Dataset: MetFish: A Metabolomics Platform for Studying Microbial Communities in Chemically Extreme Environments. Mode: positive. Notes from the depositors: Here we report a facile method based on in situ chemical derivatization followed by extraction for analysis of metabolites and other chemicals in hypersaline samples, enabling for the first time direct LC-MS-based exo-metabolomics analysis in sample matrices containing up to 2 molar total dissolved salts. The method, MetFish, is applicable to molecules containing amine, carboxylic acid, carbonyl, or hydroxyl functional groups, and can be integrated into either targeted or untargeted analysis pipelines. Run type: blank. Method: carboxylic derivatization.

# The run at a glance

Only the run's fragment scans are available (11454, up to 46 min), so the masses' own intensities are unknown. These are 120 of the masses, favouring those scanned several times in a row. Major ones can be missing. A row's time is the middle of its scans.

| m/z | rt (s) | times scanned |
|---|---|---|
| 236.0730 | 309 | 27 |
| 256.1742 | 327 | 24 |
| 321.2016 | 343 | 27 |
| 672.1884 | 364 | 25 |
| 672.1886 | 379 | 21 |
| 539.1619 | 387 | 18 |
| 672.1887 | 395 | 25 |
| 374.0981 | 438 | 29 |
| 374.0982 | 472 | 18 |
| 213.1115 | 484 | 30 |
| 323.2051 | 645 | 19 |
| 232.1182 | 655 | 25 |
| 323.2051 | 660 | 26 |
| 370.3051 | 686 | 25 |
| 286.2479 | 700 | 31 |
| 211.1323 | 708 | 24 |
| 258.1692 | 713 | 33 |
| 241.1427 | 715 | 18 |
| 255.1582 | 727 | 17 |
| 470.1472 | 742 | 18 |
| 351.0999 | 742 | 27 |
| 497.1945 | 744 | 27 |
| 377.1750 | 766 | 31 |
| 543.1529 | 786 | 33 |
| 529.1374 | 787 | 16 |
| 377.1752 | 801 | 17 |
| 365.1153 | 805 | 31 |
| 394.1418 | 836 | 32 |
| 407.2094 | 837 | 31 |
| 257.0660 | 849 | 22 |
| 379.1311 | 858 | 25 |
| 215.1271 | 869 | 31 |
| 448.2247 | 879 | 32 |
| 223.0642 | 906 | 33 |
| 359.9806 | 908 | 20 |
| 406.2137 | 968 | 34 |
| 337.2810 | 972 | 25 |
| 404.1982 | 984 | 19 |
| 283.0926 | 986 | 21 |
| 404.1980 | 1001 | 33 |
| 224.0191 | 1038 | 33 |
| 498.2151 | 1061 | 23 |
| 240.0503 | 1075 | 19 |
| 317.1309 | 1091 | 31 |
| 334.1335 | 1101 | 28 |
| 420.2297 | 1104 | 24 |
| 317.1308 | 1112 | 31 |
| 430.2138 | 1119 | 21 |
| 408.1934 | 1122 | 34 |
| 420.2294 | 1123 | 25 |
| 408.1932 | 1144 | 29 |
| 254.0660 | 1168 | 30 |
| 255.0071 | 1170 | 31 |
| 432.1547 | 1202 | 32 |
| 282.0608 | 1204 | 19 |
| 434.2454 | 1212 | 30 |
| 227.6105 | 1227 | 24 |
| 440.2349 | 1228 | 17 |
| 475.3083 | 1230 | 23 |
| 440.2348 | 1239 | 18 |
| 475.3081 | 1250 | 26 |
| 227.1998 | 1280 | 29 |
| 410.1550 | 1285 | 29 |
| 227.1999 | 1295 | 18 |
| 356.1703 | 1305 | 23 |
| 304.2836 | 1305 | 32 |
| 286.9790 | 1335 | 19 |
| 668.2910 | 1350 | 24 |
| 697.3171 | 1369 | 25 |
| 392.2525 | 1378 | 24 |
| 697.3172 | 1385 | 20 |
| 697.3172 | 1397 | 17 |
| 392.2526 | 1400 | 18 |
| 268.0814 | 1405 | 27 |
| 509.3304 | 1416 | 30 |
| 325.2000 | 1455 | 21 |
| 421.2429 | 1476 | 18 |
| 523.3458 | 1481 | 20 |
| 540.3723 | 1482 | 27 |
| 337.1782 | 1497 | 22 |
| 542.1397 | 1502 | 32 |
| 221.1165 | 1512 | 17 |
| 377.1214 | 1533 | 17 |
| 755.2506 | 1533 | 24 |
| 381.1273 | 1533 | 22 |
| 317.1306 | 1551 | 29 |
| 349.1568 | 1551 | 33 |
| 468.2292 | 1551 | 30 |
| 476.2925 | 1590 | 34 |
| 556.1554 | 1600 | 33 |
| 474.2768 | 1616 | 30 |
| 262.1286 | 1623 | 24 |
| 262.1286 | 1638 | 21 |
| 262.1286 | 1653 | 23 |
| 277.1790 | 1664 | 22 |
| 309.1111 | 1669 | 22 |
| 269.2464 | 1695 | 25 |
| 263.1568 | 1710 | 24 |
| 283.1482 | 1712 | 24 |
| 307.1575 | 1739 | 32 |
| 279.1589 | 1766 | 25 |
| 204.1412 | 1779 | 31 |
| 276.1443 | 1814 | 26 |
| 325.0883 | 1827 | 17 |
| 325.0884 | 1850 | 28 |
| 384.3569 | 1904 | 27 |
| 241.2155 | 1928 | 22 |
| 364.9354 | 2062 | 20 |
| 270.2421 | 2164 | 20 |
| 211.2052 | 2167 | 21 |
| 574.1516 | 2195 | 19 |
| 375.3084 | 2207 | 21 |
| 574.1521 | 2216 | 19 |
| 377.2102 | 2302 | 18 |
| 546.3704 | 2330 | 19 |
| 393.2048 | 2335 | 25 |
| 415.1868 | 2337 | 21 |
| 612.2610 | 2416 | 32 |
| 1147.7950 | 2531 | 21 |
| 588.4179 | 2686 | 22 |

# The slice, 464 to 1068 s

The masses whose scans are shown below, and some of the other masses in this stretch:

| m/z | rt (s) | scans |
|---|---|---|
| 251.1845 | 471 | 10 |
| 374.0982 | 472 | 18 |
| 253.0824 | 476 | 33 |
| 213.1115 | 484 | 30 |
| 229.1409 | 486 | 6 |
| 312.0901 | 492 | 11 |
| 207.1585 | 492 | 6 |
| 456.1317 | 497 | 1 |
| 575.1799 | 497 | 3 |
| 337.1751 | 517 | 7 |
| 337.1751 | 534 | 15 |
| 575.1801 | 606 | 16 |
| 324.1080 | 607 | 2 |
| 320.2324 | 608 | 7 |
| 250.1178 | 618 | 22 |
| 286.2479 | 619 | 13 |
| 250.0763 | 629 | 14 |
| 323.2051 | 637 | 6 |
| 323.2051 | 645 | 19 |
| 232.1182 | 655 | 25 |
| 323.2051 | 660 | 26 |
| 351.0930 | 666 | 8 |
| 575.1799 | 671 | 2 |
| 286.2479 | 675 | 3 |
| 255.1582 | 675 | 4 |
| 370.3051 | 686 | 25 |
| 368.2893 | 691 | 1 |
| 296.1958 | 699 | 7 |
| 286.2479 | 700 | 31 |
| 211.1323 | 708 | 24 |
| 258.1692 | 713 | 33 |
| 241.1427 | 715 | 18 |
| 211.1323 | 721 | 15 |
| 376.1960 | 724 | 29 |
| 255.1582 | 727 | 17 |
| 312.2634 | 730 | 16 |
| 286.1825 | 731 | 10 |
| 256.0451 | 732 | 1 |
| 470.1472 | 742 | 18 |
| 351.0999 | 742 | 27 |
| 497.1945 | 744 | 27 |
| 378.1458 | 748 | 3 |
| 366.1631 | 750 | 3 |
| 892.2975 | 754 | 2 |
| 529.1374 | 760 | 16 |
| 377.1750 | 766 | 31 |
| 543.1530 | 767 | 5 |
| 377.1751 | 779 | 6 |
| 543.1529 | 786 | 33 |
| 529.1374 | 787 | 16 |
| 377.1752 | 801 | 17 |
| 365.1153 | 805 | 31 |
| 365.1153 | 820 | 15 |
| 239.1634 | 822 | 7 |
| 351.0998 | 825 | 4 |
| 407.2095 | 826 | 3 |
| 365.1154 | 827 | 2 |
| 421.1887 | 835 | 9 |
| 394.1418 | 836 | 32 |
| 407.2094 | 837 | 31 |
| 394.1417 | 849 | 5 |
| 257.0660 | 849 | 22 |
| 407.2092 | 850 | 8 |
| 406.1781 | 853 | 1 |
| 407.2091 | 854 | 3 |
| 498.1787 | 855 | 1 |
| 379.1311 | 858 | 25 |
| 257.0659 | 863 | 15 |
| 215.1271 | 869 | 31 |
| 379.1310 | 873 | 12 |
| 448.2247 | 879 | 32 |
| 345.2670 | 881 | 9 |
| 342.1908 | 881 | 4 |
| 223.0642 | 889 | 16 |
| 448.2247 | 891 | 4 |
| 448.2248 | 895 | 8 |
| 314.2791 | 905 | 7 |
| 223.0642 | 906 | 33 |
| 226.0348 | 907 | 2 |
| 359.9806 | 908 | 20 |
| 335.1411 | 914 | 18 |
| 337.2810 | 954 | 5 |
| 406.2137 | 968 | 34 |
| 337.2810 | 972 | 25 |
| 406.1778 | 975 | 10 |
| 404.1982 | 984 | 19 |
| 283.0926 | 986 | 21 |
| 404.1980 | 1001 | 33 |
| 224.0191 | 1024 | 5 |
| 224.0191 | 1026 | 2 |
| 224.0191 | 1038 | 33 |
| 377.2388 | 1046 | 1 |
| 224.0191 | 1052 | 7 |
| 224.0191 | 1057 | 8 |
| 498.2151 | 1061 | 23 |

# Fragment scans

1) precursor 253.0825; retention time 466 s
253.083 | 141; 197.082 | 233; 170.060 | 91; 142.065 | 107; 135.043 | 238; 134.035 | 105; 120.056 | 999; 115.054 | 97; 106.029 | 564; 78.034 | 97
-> C12H9N6O+; most likely C12H8N6O as [M+H]+. No structure assigned. Confidence 0.94.
Peaks:
- 253.083 precursor
- 197.082 C11H9N4+ loss of CN2O
- 135.043 C6H5N3O+•
- 134.035 C6H4N3O+
- 120.056 C6H6N3+
- 106.029 C6H4NO+
- 78.034 C5H4N+
Chance of each structure for C12H8N6O [M+H]+:
- 1-(benzotriazol-1-yloxy)benzotriazole, c1ccc2c(c1)nnn2On1nnc2ccccc21: 24%
- 5-(2H-benzotriazol-5-yloxy)-2H-benzotriazole, c1cc2n[nH]nc2cc1Oc1ccc2n[nH]nc2c1: 5%
- other: 71%

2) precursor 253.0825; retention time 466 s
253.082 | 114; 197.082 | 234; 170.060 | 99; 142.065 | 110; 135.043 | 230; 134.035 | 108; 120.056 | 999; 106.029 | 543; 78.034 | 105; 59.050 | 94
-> C12H9N6O+; most likely C12H8N6O as [M+H]+. No structure assigned. Confidence 0.94.
Peaks:
- 253.082 precursor
- 197.082 C11H9N4+ loss of CN2O
- 135.043 C6H5N3O+•
- 134.035 C6H4N3O+
- 120.056 C6H6N3+
- 106.029 C6H4NO+
- 78.034 C5H4N+
Chance of each structure for C12H8N6O [M+H]+:
- 1-(benzotriazol-1-yloxy)benzotriazole, c1ccc2c(c1)nnn2On1nnc2ccccc21: 24%
- 5-(2H-benzotriazol-5-yloxy)-2H-benzotriazole, c1cc2n[nH]nc2cc1Oc1ccc2n[nH]nc2c1: 5%
- other: 71%

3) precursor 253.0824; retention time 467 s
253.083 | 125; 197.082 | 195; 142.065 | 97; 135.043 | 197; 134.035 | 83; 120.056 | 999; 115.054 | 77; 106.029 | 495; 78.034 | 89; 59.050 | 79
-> C12H9N6O+; most likely C12H8N6O as [M+H]+. No structure assigned. Confidence 0.94. Class: Benzotriazoles.
Peaks:
- 253.083 precursor
- 197.082 C11H9N4+ loss of CN2O
- 135.043 C6H5N3O+•
- 134.035 C6H4N3O+
- 120.056 C6H6N3+
- 106.029 C6H4NO+
- 78.034 C5H4N+
Chance of each structure for C12H8N6O [M+H]+:
- 1-(benzotriazol-1-yloxy)benzotriazole, c1ccc2c(c1)nnn2On1nnc2ccccc21: 24%
- 5-(2H-benzotriazol-5-yloxy)-2H-benzotriazole, c1cc2n[nH]nc2cc1Oc1ccc2n[nH]nc2c1: 5%
- other: 71%

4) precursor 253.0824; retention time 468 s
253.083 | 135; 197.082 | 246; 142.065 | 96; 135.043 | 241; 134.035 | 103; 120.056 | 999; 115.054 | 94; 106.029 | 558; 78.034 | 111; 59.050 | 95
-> C12H9N6O+; most likely C12H8N6O as [M+H]+. No structure assigned. Confidence 0.94. Class: Benzotriazoles.
Peaks:
- 253.083 precursor
- 197.082 C11H9N4+ loss of CN2O
- 135.043 C6H5N3O+•
- 134.035 C6H4N3O+
- 120.056 C6H6N3+
- 106.029 C6H4NO+
- 78.034 C5H4N+
Chance of each structure for C12H8N6O [M+H]+:
- 1-(benzotriazol-1-yloxy)benzotriazole, c1ccc2c(c1)nnn2On1nnc2ccccc21: 24%
- 5-(2H-benzotriazol-5-yloxy)-2H-benzotriazole, c1cc2n[nH]nc2cc1Oc1ccc2n[nH]nc2c1: 5%
- other: 71%

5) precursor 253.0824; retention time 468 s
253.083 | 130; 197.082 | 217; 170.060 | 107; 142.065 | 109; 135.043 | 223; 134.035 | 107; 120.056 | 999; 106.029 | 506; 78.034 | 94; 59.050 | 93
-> C12H9N6O+; most likely C12H8N6O as [M+H]+. No structure assigned. Confidence 0.94.
Peaks:
- 253.083 precursor
- 197.082 C11H9N4+ loss of CN2O
- 135.043 C6H5N3O+•
- 134.035 C6H4N3O+
- 120.056 C6H6N3+
- 106.029 C6H4NO+
- 78.034 C5H4N+
Chance of each structure for C12H8N6O [M+H]+:
- 1-(benzotriazol-1-yloxy)benzotriazole, c1ccc2c(c1)nnn2On1nnc2ccccc21: 24%
- 5-(2H-benzotriazol-5-yloxy)-2H-benzotriazole, c1cc2n[nH]nc2cc1Oc1ccc2n[nH]nc2c1: 5%
- other: 71%

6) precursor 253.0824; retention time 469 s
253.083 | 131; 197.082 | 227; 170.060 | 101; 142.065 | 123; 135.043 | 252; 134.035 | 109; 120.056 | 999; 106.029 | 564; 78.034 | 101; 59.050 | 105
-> C12H9N6O+; most likely C12H8N6O as [M+H]+. No structure assigned. Confidence 0.94.
Peaks:
- 253.083 precursor
- 197.082 C11H9N4+ loss of CN2O
- 135.043 C6H5N3O+•
- 134.035 C6H4N3O+
- 120.056 C6H6N3+
- 106.029 C6H4NO+
- 78.034 C5H4N+
Chance of each structure for C12H8N6O [M+H]+:
- 1-(benzotriazol-1-yloxy)benzotriazole, c1ccc2c(c1)nnn2On1nnc2ccccc21: 24%
- 5-(2H-benzotriazol-5-yloxy)-2H-benzotriazole, c1cc2n[nH]nc2cc1Oc1ccc2n[nH]nc2c1: 5%
- other: 71%

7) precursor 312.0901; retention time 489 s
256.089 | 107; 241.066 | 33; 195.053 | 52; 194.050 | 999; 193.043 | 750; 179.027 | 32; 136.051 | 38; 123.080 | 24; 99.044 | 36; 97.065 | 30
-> Tentative composition C15H14N5OS+. Confidence 0.51.
Peaks:
- 256.089 C14H14N3S+ loss of CN2O
- 194.050 C9H10N2OS+•
- 193.043 C9H9N2OS+

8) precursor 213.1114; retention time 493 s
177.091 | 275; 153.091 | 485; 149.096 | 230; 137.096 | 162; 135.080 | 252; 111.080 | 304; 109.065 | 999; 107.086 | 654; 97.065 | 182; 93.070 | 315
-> Composition C11H17O4+; not identified further. Confidence 1.00.
Peaks:
- 177.091 C11H13O2+ loss of 2 H2O
- 153.091 C9H13O2+ loss of C2H4O2
- 149.096 C10H13O+ loss of CH2O2 + H2O
- 137.096 C9H13O+ loss of C2H4O3
- 135.080 C9H11O+ loss of C2H6O3
- 111.080 C7H11O+
- 109.065 C7H9O+
- 107.086 C8H11+
- 97.065 C6H9O+
- 93.070 C7H9+

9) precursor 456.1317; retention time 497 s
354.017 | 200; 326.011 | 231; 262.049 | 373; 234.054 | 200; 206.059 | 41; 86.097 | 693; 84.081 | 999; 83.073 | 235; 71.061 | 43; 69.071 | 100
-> C21H22N5O5S+; most likely C21H21N5O5S as [M+H]+. No structure assigned. Confidence 0.88.
Peaks:
- 86.097 C5H12N+
- 84.081 C5H10N+
- 71.061 C3H7N2+
- 69.071 C5H9+

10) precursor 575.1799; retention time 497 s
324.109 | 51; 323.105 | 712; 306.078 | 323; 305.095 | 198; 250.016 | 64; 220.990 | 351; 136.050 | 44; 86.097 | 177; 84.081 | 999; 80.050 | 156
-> Small ions: 86.097 C5H12N+, 84.081 C5H10N+, 80.050 C5H6N+. No formula scored well. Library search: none.

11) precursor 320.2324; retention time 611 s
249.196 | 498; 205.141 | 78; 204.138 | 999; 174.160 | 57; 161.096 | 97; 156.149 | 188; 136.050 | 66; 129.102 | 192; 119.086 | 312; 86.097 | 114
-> Small ions: 174.160 C8H20N3O+, 156.149 C8H18N3+, 129.102 C6H13N2O+, 119.086 C9H11+, 86.097 C5H12N+. Ranked ion formulas (unconfirmed): C18H30N3O2+ 0.42. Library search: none.

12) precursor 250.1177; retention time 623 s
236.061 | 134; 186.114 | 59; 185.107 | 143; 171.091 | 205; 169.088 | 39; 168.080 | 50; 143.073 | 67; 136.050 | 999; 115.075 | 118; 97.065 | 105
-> Tentative composition C12H16N3O3+. Confidence 0.51.
Peaks:
- 171.091 C11H11N2+ loss of CH5NO3
- 136.050 C6H6N3O+
- 115.075 C6H11O2+
- 97.065 C6H9O+

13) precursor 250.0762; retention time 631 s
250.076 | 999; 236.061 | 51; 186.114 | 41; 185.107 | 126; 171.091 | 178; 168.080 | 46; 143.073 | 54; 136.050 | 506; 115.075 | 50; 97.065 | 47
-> Small ions: 171.091 C11H11N2+, 115.075 C6H11O2+, 97.065 C6H9O+. No formula scored well. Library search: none.

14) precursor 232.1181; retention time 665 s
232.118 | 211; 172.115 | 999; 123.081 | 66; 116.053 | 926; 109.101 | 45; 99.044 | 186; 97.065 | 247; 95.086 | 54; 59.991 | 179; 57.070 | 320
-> Tentative composition C11H22NS2+. Confidence 0.64.
Peaks:
- 232.118 precursor
- 172.115 C9H18NS+ loss of C2H4S
- 116.053 C5H10NS+
- 109.101 C8H13+
- 95.086 C7H11+
- 59.991 CH2NS+
- 57.070 C4H9+
Chance of each structure for C11H21NS2 [M+H]+:
- ethenyl N,N-dibutylcarbamodithioate, C=CSC(=S)N(CCCC)CCCC: 26%
- other: 74%

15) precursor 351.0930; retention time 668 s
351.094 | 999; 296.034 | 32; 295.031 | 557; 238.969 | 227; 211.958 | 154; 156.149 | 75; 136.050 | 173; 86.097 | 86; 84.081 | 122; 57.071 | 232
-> Losses from the precursor: C4H8 to 295.031. Small ions: 86.097 C5H12N+, 84.081 C5H10N+. No formula scored well. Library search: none.

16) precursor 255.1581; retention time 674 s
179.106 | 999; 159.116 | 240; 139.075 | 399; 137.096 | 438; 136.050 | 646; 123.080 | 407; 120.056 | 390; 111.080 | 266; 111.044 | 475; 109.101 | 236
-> C14H23O4+; most likely C14H22O4 as [M+H]+. No structure assigned. Confidence 0.91.
Peaks:
- 179.106 C11H15O2+ loss of C3H8O2
- 159.116 C12H15+
- 139.075 C8H11O2+
- 137.096 C9H13O+
- 123.080 C8H11O+
- 111.080 C7H11O+
- 111.044 C6H7O2+
- 109.101 C8H13+

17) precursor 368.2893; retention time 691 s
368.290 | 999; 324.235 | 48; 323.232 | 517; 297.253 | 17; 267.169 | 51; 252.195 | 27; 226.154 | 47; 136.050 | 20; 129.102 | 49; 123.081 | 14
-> Tentative composition C20H38N3O3+. Confidence 0.77.
Peaks:
- 368.290 precursor
- 323.232 C18H31N2O3+ loss of C2H7N
- 267.169 C14H23N2O3+
- 252.195 C15H26NO2+
- 226.154 C11H20N3O2+
- 129.102 C6H13N2O+
Chance of each structure for C20H37N3O3 [M+H]+:
- CN(C)CCN(C)CCC1CN(C(=O)C2CCCC2)CCC1CC(=O)O: 20%
- other: 80%

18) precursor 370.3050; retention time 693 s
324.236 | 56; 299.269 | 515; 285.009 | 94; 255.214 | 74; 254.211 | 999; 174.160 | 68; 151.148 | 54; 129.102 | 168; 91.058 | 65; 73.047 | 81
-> Small ions: 174.160 C8H20N3O+, 151.148 C11H19+, 129.102 C6H13N2O+. Ranked ion formulas (unconfirmed): C20H40N3O3+ 0.28. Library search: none.

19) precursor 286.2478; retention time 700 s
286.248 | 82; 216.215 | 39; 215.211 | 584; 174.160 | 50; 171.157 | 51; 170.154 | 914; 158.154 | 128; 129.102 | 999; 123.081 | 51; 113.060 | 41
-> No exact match. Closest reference: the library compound, CC=C(C)C(=O)NCCCNCCCCNC=O ([M+H]+ 256.2020), shifted by +30.0470 (+C2H6). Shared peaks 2, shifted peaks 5. Likely C15H31N3O2, observed as [M+H]+. The link is tentative.
Peaks:
- 286.248 precursor
- 215.211 C12H27N2O+ loss of C3H5NO
- 174.160 C8H20N3O+
- 170.154 C10H20NO+
- 158.154 C9H20NO+
- 129.102 C6H13N2O+

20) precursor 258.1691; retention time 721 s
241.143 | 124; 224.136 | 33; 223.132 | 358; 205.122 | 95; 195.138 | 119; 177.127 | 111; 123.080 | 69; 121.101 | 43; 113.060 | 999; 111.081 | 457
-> Composition C13H24NO4+; not identified further. Confidence 1.00.
Peaks:
- 241.143 C13H21O4+ loss of NH3
- 223.132 C13H19O3+ loss of H2O + NH3
- 205.122 C13H17O2+ loss of 2 H2O + NH3
- 195.138 C12H19O2+ loss of CH5NO2
- 177.127 C12H17O+
- 123.080 C8H11O+
- 121.101 C9H13+
- 113.060 C6H9O2+
- 111.081 C7H11O+

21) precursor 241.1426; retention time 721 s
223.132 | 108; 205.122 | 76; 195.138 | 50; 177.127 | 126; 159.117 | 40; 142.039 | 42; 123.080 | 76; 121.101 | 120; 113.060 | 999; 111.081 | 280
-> C13H21O4+; most likely C13H20O4 as [M+H]+. No structure assigned. Confidence 0.78.
Peaks:
- 223.132 C13H19O3+ loss of H2O
- 205.122 C13H17O2+ loss of 2 H2O
- 195.138 C12H19O2+ loss of CH2O2
- 177.127 C12H17O+ loss of CH2O2 + H2O
- 159.117 C12H15+
- 123.080 C8H11O+
- 121.101 C9H13+
- 113.060 C6H9O2+
- 111.081 C7H11O+

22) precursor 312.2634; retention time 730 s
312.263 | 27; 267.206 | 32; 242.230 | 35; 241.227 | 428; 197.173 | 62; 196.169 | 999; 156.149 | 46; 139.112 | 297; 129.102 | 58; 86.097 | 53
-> Small ions: 139.112 C9H15O+, 129.102 C6H13N2O+, 86.097 C5H12N+. Ranked ion formulas (unconfirmed): C17H34N3O2+ 0.49. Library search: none.

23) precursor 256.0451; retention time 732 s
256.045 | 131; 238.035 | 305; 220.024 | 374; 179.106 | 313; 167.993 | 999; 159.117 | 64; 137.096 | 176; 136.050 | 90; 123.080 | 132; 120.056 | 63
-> C11H14NO2S2+; most likely C11H13NO2S2 as [M+H]+. No structure assigned. Confidence 0.97.
Peaks:
- 256.045 precursor
- 238.035 C11H12NOS2+ loss of H2O
- 220.024 C11H10NS2+ loss of 2 H2O
- 167.993 C7H6NS2+ loss of C4H8O2
- 137.096 C9H13O+
- 123.080 C8H11O+
Chance of each structure for C11H13NO2S2 [M+H]+:
- CC(O)(CO)CSc1nc2ccccc2s1 (in silico): 12%
- CC(CO)(CO)n1sc2ccccc2c1=S: 6%
- CC(CO)(CO)N=c1ssc2ccccc12: 4%
- other: 78%

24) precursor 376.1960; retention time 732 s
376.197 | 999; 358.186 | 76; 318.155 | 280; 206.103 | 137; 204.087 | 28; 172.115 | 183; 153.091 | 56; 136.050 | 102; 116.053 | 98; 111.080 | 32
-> Losses from the precursor: H2O to 358.186. Small ions: 111.080 C7H11O+. Ranked ion formulas (unconfirmed): C18H34NO3S2+ 0.13. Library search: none.

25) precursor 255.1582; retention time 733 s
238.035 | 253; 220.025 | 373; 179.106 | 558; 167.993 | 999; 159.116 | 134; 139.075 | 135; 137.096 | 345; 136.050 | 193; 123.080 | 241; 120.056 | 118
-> C14H23O4+; most likely C14H22O4 as [M+H]+. No structure assigned.

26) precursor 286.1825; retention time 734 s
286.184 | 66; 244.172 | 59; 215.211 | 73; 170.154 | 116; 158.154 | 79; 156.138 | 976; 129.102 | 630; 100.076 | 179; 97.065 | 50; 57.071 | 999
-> Small ions: 170.154 C10H20NO+, 158.154 C9H20NO+, 156.138 C9H18NO+, 100.076 C5H10NO+, 97.065 C6H9O+. No formula scored well. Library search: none.

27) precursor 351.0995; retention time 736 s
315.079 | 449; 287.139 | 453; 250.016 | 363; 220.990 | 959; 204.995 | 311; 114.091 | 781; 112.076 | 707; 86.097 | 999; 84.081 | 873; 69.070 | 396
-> C16H19N2O5S+; most likely C16H18N2O5S as [M+H]+. No structure assigned. Confidence 0.93. Class: Naphthalenes.
Peaks:
- 315.079 C16H15N2O3S+ loss of 2 H2O
- 287.139 C16H19N2O3+ loss of O2S
- 250.016 C11H8NO4S+
- 114.091 C6H12NO+
- 112.076 C6H10NO+
- 86.097 C5H12N+
- 84.081 C5H10N+
- 69.070 C5H9+

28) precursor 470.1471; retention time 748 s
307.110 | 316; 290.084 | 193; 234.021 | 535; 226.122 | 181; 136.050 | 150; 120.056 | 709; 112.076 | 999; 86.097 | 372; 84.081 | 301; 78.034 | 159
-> Tentative composition C22H24N5O5S+. Confidence 0.58.
Peaks:
- 307.110 C15H19N2O3S+
- 290.084 C15H16NO3S+
- 234.021 C11H8NO3S+
- 136.050 C6H6N3O+
- 120.056 C6H6N3+
- 112.076 C6H10NO+
- 86.097 C5H12N+
- 84.081 C5H10N+
- 78.034 C5H4N+

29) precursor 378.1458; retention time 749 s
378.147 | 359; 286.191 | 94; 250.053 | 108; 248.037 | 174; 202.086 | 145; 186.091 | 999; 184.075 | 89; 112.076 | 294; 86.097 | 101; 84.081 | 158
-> Tentative composition C18H24N3O4S+. Confidence 0.54.
Peaks:
- 378.147 precursor
- 286.191 C17H24N3O+ loss of CO3S
- 250.053 C12H12NO3S+
- 248.037 C12H10NO3S+
- 202.086 C12H12NO2+
- 186.091 C12H12NO+
- 112.076 C6H10NO+
- 86.097 C5H12N+
- 84.081 C5H10N+

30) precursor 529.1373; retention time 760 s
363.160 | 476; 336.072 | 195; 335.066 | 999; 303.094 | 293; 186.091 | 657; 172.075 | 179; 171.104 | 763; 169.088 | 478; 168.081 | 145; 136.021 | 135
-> Ranked ion formulas (unconfirmed): C24H25N4O8S+ 0.09. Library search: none.

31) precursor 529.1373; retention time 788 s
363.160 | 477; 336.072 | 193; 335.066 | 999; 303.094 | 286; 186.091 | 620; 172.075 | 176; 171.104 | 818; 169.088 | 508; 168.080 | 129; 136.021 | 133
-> No formula scored well. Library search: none.

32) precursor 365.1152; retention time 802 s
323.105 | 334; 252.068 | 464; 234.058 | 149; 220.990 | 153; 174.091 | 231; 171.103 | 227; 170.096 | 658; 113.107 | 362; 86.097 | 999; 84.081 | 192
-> Likely metal adduct ion. Confidence 0.50.

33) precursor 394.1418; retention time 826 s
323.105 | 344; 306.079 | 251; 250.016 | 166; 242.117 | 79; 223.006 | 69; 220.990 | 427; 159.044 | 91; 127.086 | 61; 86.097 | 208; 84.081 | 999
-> Tentative composition C18H24N3O5S+. Confidence 0.71.
Peaks:
- 323.105 C15H19N2O4S+ loss of C3H5NO
- 306.079 C15H16NO4S+ loss of C3H8N2O
- 250.016 C11H8NO4S+
- 223.006 C10H7O4S+
- 159.044 C10H7O2+
- 127.086 C6H11N2O+
- 86.097 C5H12N+
- 84.081 C5H10N+
Chance of each structure for C18H23N3O5S [M+H]+:
- CCNC(=O)NCCCCCNS(=O)(=O)C1=CC(=O)c2ccccc2C1=O (in silico): 10%
- other: 90%

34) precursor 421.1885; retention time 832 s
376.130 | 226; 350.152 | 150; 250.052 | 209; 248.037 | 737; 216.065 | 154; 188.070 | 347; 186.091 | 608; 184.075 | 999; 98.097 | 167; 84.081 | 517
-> Small ions: 98.097 C6H12N+, 84.081 C5H10N+. Ranked ion formulas (unconfirmed): C20H29N4O4S+ 0.27. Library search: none.

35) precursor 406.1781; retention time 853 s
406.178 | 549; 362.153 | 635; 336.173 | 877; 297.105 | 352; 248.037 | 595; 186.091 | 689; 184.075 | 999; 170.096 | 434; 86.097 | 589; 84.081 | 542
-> Ranked ion formulas (unconfirmed): C20H28N3O4S+ 0.54. Top candidate: [M+H]+ of C20H27N3O4S. Assuming C20H28N3O4S+: fragments: 362.153 C18H24N3O3S+, 336.173 C17H26N3O2S+, 297.105 C17H17N2OS+, 248.037 C12H10NO3S+, 186.091 C12H12NO+, 170.096 C12H12N+, 86.097 C5H12N+, 84.081 C5H10N+. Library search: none.

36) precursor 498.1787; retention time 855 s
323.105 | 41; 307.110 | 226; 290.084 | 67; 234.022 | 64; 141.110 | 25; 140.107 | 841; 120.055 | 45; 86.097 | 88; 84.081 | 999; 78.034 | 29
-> Small ions: 140.107 C8H14NO+, 86.097 C5H12N+, 84.081 C5H10N+. No formula scored well. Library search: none.

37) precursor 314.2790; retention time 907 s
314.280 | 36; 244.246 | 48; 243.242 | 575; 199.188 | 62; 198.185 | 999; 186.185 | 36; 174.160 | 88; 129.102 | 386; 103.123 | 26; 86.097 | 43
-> Ranked ion formulas (unconfirmed): C17H36N3O2+ 0.77. Top candidate: [M+H]+ of C17H35N3O2. Assuming C17H36N3O2+: fragments: 243.242 C14H31N2O+, 198.185 C12H24NO+, 174.160 C8H20N3O+, 129.102 C6H13N2O+, 86.097 C5H12N+. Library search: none.

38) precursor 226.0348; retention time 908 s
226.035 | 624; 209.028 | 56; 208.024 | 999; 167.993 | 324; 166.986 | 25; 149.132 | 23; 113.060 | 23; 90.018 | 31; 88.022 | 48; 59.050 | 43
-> Tentatively 1-(1,3-benzothiazol-2-ylsulfanyl)propan-2-ol, CC(O)CSc1nc2ccccc2s1 or a related isomer (C10H11NOS2, [M+H]+). Confidence 0.52.
Peaks:
- 226.035 precursor
- 208.024 C10H10NS2+ loss of H2O
- 167.993 C7H6NS2+ loss of C3H6O
- 88.022 C3H6NS+
- 59.050 C3H7O+
Chance of each structure for C10H11NOS2 [M+H]+:
- 1-(1,3-benzothiazol-2-ylsulfanyl)propan-2-ol, CC(O)CSc1nc2ccccc2s1: 31%
- 3-(1,3-benzothiazol-2-ylsulfanyl)propan-1-ol, OCCCSc1nc2ccccc2s1: 6%
- other: 63%

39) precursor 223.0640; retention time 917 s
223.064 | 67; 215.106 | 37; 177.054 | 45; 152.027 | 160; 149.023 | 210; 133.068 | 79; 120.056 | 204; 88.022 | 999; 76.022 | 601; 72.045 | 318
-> Tentative composition C9H11N4OS+. Confidence 0.67.
Peaks:
- 223.064 precursor
- 152.027 C6H6N3S+ loss of C3H5NO
- 120.056 C6H6N3+
- 88.022 C3H6NS+
- 76.022 C2H6NS+
- 72.045 C3H6NO+
Chance of each structure for C9H10N4OS [M+H]+:
- CN(C)C(=S)On1nnc2ccccc21 (in silico): 16%
- other: 84%

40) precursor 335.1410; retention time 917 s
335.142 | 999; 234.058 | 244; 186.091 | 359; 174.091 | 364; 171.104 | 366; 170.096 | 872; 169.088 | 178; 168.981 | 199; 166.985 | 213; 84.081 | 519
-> Tentatively 1-[5-(dimethylamino)naphthalen-1-yl]sulfonylpiperidin-3-ol, CN(C)c1cccc2c(S(=O)(=O)N3CCCC(O)C3)cccc12 or a related isomer (C17H22N2O3S, [M+H]+). Confidence 0.52.
Peaks:
- 335.142 precursor
- 234.058 C12H12NO2S+
- 186.091 C12H12NO+
- 174.091 C11H12NO+
- 171.104 C12H13N+•
- 170.096 C12H12N+
- 169.088 C12H11N+•
- 84.081 C5H10N+
Chance of each structure for C17H22N2O3S [M+H]+:
- 1-[5-(dimethylamino)naphthalen-1-yl]sulfonylpiperidin-3-ol, CN(C)c1cccc2c(S(=O)(=O)N3CCCC(O)C3)cccc12: 41%
- 1-[5-(dimethylamino)naphthalen-1-yl]sulfonylpiperidin-4-ol, CN(C)c1cccc2c(S(=O)(=O)N3CCC(O)CC3)cccc12: 17%
- CN(C)c1cccc2c(S(=O)(=O)N3CCCC3CO)cccc12: 4%
- other: 38%

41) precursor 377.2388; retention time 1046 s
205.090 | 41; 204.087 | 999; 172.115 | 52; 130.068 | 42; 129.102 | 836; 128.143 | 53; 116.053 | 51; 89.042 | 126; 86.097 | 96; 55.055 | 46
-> Small ions: 129.102 C6H13N2O+, 128.143 C8H18N+, 86.097 C5H12N+. No formula scored well. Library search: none.

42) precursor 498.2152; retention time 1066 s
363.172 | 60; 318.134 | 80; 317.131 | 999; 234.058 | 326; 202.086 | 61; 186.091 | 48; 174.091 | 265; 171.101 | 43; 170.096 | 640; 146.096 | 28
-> Small ions: 170.096 C12H12N+. No formula scored well. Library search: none.

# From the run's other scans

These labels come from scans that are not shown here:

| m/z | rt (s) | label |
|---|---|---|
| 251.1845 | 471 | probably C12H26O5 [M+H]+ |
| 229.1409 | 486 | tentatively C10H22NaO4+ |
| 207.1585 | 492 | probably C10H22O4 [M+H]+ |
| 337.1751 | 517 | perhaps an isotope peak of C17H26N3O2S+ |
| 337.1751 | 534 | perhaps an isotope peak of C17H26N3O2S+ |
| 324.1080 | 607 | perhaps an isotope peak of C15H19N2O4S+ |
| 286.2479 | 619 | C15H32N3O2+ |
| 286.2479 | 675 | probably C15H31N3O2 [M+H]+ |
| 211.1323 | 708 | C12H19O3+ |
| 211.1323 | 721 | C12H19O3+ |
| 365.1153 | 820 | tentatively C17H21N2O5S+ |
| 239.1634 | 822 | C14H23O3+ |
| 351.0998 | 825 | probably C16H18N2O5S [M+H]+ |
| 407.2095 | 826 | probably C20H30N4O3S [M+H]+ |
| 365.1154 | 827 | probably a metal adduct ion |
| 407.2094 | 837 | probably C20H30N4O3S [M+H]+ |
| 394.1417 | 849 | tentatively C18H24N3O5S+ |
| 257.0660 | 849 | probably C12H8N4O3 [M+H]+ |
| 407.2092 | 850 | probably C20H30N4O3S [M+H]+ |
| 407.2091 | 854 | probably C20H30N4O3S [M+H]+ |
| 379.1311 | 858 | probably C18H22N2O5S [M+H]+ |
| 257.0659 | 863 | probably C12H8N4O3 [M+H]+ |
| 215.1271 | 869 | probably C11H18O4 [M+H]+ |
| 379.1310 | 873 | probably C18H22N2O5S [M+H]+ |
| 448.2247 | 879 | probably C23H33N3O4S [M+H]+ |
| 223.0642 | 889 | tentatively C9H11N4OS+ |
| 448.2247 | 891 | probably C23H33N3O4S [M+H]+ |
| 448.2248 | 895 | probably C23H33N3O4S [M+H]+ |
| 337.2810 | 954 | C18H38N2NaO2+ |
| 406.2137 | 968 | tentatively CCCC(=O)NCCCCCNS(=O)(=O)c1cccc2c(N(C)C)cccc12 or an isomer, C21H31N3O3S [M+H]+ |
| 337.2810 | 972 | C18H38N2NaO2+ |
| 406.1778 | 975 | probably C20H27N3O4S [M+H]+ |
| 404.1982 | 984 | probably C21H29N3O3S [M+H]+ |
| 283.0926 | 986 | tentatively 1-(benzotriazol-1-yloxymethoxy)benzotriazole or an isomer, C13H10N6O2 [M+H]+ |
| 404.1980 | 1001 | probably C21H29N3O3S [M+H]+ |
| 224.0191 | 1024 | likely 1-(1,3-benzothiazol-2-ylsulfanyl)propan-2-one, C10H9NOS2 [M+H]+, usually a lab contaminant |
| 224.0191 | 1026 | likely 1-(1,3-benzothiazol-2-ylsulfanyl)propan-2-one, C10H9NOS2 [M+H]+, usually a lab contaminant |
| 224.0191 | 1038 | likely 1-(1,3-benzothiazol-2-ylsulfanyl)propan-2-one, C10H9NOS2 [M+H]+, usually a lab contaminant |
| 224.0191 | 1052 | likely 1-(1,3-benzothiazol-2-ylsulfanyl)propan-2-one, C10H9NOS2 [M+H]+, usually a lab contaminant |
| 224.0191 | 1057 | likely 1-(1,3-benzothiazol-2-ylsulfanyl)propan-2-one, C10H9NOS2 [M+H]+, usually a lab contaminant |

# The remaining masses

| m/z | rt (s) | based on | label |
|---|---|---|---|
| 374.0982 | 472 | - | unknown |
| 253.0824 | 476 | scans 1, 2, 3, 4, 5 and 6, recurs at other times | probably C12H8N6O [M+H]+ (perhaps background, or a peak's tail) |
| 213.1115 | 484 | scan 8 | C11H17O4+ |
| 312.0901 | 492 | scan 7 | tentatively C15H14N5OS+ |
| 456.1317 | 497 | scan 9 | probably C21H21N5O5S [M+H]+ |
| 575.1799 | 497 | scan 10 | unknown |
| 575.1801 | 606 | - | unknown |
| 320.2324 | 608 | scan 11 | unknown |
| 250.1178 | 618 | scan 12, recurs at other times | tentatively C12H16N3O3+ (perhaps background, or a peak's tail) |
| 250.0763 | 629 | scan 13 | unknown |
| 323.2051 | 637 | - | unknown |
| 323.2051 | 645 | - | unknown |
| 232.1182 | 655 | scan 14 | tentatively C11H22NS2+ |
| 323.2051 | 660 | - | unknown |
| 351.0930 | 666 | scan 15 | unknown |
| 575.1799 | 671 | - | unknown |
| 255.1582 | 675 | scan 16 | probably C14H22O4 [M+H]+ |
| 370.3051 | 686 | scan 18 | unknown |
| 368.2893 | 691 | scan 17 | tentatively C20H38N3O3+ |
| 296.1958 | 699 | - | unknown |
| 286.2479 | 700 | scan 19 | probably C15H31N3O2 [M+H]+ |
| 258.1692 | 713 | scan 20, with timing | probably [M+NH4]+ of the molecule that gives 241.1427 (C13H20O4) |
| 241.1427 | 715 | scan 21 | probably C13H20O4 [M+H]+ |
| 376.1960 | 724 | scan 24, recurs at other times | unknown (perhaps background, or a peak's tail) |
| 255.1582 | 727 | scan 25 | probably C14H22O4 [M+H]+ |
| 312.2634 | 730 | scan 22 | unknown |
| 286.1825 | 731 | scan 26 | unknown |
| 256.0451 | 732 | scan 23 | probably C11H13NO2S2 [M+H]+ |
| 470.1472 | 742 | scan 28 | tentatively C22H24N5O5S+ |
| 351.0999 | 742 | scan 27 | probably C16H18N2O5S [M+H]+ |
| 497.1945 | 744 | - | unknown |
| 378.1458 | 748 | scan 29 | tentatively C18H24N3O4S+ |
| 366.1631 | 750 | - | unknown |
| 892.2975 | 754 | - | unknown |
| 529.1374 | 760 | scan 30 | unknown |
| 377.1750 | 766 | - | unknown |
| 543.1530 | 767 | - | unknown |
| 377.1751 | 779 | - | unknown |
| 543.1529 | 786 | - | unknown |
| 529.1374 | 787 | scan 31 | unknown |
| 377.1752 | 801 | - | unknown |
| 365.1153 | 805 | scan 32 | probably a metal adduct ion |
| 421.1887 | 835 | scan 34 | unknown |
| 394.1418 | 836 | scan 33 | tentatively C18H24N3O5S+ |
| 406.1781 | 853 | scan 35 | unknown |
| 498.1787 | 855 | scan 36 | unknown |
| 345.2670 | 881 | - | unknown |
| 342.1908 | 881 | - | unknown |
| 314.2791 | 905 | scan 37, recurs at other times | unknown (perhaps background, or a peak's tail) |
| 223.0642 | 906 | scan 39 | tentatively C9H11N4OS+ |
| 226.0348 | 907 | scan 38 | tentatively 1-(1,3-benzothiazol-2-ylsulfanyl)propan-2-ol or an isomer, C10H11NOS2 [M+H]+ |
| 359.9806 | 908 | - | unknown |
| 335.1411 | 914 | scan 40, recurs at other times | tentatively 1-[5-(dimethylamino)naphthalen-1-yl]sulfonylpiperidin-3-ol or an isomer, C17H22N2O3S [M+H]+ (perhaps background, or a peak's tail) |
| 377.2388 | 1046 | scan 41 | unknown |
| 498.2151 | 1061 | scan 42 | unknown |

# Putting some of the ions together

- At 715 s, 2 masses probably come from one molecule, C13H20O4: 241.1427 [M+H]+ and 258.1692 [M+NH4]+.